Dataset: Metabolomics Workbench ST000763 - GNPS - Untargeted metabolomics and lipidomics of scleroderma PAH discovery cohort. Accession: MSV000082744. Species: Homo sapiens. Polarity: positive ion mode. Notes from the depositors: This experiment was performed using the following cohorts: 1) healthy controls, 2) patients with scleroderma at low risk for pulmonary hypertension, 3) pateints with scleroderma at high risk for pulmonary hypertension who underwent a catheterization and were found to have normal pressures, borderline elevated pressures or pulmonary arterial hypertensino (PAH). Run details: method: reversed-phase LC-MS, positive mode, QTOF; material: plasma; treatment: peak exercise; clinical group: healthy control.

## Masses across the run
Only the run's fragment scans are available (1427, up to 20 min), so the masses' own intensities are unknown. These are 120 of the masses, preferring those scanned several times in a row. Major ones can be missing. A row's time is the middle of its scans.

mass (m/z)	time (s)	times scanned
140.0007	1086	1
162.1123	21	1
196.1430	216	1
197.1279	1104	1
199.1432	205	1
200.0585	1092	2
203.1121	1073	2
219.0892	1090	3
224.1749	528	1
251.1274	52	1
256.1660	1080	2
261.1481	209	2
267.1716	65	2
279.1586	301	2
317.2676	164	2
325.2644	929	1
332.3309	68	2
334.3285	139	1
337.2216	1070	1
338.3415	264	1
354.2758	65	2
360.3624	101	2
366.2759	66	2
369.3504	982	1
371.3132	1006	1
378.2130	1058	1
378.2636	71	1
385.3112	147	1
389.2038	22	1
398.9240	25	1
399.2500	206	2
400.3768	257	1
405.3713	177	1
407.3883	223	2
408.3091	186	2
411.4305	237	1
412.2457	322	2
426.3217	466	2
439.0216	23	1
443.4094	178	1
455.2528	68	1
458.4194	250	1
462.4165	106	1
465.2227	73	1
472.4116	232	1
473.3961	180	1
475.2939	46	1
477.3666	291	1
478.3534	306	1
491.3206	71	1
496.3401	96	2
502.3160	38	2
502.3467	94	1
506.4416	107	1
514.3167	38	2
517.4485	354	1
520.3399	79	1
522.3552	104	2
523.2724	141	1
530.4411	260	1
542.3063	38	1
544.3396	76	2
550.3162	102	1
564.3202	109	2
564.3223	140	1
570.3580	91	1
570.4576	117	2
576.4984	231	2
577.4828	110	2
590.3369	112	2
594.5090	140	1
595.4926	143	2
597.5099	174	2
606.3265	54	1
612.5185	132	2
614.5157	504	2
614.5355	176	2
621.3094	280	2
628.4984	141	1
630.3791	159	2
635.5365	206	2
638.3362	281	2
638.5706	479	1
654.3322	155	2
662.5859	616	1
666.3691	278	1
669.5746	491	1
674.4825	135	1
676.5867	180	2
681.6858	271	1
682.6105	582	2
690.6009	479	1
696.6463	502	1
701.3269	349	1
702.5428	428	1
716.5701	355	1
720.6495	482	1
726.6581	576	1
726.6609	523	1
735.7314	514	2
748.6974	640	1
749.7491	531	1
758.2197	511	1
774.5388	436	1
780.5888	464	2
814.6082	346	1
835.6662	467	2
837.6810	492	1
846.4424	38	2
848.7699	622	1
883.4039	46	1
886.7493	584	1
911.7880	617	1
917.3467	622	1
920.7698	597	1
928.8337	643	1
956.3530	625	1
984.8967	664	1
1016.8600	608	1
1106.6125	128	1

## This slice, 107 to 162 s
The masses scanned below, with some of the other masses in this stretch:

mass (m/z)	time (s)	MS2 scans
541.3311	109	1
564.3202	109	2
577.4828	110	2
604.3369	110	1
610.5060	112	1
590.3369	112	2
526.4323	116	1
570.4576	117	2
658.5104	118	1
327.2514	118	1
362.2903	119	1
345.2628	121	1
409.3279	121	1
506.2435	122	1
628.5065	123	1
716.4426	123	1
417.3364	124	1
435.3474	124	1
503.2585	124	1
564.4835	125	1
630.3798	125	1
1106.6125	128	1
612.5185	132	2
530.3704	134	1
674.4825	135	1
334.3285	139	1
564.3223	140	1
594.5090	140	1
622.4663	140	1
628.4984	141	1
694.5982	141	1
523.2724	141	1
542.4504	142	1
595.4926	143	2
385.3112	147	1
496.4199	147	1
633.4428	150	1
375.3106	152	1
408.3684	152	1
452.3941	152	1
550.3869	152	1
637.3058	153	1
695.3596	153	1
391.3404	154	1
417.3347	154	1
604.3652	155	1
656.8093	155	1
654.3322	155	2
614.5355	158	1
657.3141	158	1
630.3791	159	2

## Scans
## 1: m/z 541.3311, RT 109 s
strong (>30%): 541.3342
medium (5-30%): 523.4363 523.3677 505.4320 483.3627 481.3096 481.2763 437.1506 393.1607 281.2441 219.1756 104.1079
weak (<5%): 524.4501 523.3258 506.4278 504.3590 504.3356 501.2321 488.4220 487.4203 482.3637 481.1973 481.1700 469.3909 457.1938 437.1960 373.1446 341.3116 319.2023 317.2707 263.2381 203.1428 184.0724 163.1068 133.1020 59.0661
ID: Neutral losses: C2H4O2 to 481.3096. By mass alone: 163.1068 C6H15N2O3+, 133.1020 C10H13+, 104.1079 C5H14NO+.

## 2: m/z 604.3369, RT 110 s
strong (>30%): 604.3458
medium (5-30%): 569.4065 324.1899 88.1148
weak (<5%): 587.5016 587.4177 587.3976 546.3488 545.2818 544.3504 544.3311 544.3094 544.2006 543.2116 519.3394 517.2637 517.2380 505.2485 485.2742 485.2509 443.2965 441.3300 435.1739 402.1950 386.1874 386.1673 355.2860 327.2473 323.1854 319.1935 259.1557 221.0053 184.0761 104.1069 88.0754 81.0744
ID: By mass alone: 104.1069 C5H14NO+, 88.0754 C4H10NO+.

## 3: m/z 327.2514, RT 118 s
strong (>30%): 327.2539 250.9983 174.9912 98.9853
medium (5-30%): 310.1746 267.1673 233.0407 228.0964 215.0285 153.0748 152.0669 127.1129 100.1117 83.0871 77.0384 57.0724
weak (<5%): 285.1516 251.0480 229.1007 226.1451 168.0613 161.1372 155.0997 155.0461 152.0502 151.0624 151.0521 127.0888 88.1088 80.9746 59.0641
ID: By mass alone: 100.1117 C6H14N+, 77.0384 C6H5+.

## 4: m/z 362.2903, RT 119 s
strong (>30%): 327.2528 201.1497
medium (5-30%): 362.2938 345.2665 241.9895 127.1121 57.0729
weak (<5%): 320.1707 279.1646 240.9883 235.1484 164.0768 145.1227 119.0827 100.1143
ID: Likely formula C19H36O5 ([M+NH4]+, ion C19H40NO5+).
Fragment ions: 127.1121 C8H15O+; 201.1497 C11H21O3+; 327.2528 C19H35O4+; 362.2938 C19H40NO5+ precursor

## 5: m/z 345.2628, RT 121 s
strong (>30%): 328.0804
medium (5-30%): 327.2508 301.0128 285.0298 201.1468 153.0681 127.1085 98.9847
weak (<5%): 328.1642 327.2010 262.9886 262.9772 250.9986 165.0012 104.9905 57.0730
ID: Appears at about the same time as scan 4, and the two masses fit one molecule, C19H36O5, as [M+NH4]+ there and [M+H]+ here. So this ion is probably C19H37O5+.

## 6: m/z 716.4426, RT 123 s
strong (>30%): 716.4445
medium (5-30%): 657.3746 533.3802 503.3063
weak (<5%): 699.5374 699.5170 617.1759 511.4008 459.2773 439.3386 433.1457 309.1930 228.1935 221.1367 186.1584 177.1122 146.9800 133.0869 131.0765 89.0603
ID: By mass alone: 133.0869 C6H13O3+, 89.0603 C4H9O2+.

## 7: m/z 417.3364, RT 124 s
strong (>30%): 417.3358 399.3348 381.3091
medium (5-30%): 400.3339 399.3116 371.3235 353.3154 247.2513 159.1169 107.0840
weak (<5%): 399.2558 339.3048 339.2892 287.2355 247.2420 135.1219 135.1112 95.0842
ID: Tentative composition C27H45O3+.

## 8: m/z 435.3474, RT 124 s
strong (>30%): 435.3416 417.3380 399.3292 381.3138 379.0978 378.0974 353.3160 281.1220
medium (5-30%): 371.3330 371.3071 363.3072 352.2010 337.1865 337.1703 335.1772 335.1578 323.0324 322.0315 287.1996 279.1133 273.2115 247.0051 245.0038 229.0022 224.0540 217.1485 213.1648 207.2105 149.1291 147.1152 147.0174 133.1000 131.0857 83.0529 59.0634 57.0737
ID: Likely formula C27H46O4 ([M+H]+, ion C27H47O4+).

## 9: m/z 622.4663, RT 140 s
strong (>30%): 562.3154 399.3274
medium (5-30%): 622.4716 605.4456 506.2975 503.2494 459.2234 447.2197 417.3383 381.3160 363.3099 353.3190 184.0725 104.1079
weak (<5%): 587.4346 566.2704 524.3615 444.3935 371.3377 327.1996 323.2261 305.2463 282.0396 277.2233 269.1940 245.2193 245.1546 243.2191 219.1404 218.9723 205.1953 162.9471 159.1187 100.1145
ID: Tentative composition C36H64NO7+.
Fragment ions: 104.1079 C5H14NO+; 353.3190 C26H41+; 363.3099 C20H43O5+; 399.3274 C27H43O2+; 417.3383 C27H45O3+; 605.4456 C36H61O7+; 622.4716 C36H64NO7+ precursor

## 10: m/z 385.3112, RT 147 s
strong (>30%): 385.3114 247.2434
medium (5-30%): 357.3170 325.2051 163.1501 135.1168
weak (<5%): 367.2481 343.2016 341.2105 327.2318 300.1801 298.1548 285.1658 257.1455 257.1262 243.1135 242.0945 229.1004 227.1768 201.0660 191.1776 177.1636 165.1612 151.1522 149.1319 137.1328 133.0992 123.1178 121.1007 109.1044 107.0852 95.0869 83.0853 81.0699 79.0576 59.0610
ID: Neutral losses: CO to 357.3170. By mass alone: 149.1319 C11H17+, 135.1168 C10H15+, 121.1007 C9H13+, 107.0852 C8H11+, 81.0699 C6H9+.

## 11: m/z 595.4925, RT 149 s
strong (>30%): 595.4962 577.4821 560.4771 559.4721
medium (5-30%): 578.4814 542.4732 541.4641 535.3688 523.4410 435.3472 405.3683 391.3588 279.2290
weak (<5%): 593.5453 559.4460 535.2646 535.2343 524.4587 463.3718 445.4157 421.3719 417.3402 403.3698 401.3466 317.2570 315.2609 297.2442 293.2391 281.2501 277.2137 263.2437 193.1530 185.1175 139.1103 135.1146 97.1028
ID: Likely formula C36H66O6 ([M+H]+, ion C36H67O6+).
Fragment ions: 391.3588 C26H47O2+; 435.3472 C27H47O4+; 541.4641 C36H61O3+; 559.4721 C36H63O4+; 560.4771 C36H64O4+•; 577.4821 C36H65O5+; 595.4962 C36H67O6+ precursor

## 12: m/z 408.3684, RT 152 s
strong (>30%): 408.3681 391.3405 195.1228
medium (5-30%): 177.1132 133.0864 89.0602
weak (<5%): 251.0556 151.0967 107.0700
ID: [M+NH4]+ of C22H46O5; a weak lead is 2-[2-[2-(2-tetradecoxyethoxy)ethoxy]ethoxy]ethanol, CCCCCCCCCCCCCCOCCOCCOCCOCCO or something close to it. Class: Organooxygen compounds.
Fragment ions: 195.1228 C8H19O5+; 391.3405 C22H47O5+; 408.3681 C22H50NO5+ precursor

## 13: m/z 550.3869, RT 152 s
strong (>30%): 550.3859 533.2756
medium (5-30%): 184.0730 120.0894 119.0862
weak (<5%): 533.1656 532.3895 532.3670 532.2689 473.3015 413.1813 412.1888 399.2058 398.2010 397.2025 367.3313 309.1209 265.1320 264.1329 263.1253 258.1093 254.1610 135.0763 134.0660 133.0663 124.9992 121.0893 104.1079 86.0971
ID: The ion is C28H57NO7P+.

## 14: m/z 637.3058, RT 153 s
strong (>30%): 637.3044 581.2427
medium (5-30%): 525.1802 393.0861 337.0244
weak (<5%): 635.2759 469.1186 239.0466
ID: Tentative composition C33H51O8P2+. Another ion of the same compound would help confirm this.
Fragment ions: 393.0861 C15H23O8P2+; 469.1186 C21H27O8P2+; 525.1802 C25H35O8P2+; 581.2427 C29H43O8P2+; 637.3044 C33H51O8P2+ precursor

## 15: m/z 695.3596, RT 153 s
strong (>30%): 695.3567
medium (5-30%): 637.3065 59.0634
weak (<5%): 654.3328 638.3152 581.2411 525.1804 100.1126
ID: Tentative composition C35H57N2O8P2+. Another ion of the same compound would help confirm this.
Fragment ions: 100.1126 C6H14N+; 525.1804 C25H35O8P2+; 581.2411 C29H43O8P2+; 637.3065 C33H51O8P2+; 654.3328 C33H54NO8P2+; 695.3567 C35H57N2O8P2+ precursor

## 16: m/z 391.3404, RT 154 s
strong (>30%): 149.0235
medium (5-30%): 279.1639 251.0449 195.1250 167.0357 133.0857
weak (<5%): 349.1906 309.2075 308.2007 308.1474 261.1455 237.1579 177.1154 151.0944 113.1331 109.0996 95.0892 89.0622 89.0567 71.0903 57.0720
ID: Appears at about the same time as scan 12, and together they fit one molecule, C22H46O5, as [M+NH4]+ there and [M+H]+ here. So this ion is probably C22H47O5+.

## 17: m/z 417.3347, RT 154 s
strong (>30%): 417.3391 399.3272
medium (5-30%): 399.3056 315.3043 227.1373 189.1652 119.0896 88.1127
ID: Tentative composition C27H45O3+.
Fragment ions: 315.3043 C23H39+; 399.3272 C27H43O2+; 417.3391 C27H45O3+ precursor

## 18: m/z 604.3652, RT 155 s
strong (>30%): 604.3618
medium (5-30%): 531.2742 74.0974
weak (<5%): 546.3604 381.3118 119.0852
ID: By mass alone: 119.0852 C9H11+, 74.0974 C4H12N+.

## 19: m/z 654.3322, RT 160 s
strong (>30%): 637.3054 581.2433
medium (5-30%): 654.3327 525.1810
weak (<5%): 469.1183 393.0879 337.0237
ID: [M+NH4]+ of C33H50O8P2; best candidate, uncertain: CC(C)(C)c1ccc(OP2(=O)OCC3(CO2)COP(=O)(Oc2ccc(C(C)(C)C)cc2C(C)(C)C)OC3)c(C(C)(C)C)c1.
Chance of each structure for C33H50O8P2 [M+NH4]+: 63% CC(C)(C)c1ccc(OP2(=O)OCC3(CO2)COP(=O)(Oc2ccc(C(C)(C)C)cc2C(C)(C)C)OC3)c(C(C)(C)C)c1; 37% none of these
Fragment ions: 525.1810 C25H35O8P2+; 581.2433 C29H43O8P2+; 637.3054 C33H51O8P2+; 654.3327 C33H54NO8P2+ precursor

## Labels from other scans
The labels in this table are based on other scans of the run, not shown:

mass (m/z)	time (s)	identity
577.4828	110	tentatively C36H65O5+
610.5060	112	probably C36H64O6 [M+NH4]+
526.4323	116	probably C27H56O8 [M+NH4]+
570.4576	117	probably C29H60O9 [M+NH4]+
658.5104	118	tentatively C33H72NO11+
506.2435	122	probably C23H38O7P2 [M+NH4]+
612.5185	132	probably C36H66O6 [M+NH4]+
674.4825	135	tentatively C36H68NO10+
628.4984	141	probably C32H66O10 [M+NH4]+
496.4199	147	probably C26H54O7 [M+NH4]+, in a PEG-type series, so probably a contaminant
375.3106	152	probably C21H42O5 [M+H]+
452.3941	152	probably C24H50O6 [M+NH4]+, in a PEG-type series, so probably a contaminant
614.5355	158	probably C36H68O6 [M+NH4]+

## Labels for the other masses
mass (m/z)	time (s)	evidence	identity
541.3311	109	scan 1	unknown
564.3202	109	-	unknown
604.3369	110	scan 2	unknown
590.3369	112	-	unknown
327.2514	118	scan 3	unknown
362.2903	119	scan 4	probably C19H36O5 [M+NH4]+
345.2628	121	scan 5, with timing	probably [M+H]+ of the molecule that gives 362.2903 (C19H36O5)
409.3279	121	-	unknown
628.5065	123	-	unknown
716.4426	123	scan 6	unknown
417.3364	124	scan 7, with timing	probably [M+H-H2O]+ of the molecule that gives 435.3474 (C27H46O4)
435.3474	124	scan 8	probably C27H46O4 [M+H]+
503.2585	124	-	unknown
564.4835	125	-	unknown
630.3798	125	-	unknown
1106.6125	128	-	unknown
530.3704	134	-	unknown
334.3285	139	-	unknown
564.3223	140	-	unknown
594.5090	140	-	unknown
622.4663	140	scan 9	tentatively C36H64NO7+
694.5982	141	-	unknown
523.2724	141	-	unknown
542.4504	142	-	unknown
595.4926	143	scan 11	probably C36H66O6 [M+H]+
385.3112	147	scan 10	unknown
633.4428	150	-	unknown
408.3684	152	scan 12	tentatively 2-[2-[2-(2-tetradecoxyethoxy)ethoxy]ethoxy]ethanol or an isomer, C22H46O5 [M+NH4]+, usually a lab contaminant
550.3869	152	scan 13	probably C28H57NO7P+
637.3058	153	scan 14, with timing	probably [M+H]+ of the molecule that gives 654.3322 (C33H50O8P2), usually a lab contaminant
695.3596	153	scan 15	tentatively C35H57N2O8P2+
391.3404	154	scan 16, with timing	probably [M+H]+ of the molecule that gives 408.3684 (C22H46O5), usually a lab contaminant
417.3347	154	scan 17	tentatively C27H45O3+
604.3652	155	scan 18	unknown
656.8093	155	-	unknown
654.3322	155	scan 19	tentatively CC(C)(C)c1ccc(OP2(=O)OCC3(CO2)COP(=O)(Oc2ccc(C(C)(C)C)cc2C(C)(C)C)OC3)c(C(C)(C)C)c1, C33H50O8P2 [M+NH4]+, usually a lab contaminant
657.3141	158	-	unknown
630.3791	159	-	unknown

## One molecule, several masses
- At 119 s, 2 masses probably come from one molecule, C19H36O5: 362.2903 [M+NH4]+ and 345.2628 [M+H]+.
- At 124 s, 2 masses probably come from one molecule, C27H46O4: 435.3474 [M+H]+ and 417.3364 [M+H-H2O]+.
- At 152 s, 2 masses probably come from one molecule, tentatively 2-[2-[2-(2-tetradecoxyethoxy)ethoxy]ethoxy]ethanol or an isomer (C22H46O5), usually a lab contaminant: 408.3684 [M+NH4]+ and 391.3404 [M+H]+.
- At 155 s, 2 masses probably come from one molecule, tentatively CC(C)(C)c1ccc(OP2(=O)OCC3(CO2)COP(=O)(Oc2ccc(C(C)(C)C)cc2C(C)(C)C)OC3)c(C(C)(C)C)c1 (C33H50O8P2), usually a lab contaminant: 654.3322 [M+NH4]+ and 637.3058 [M+H]+.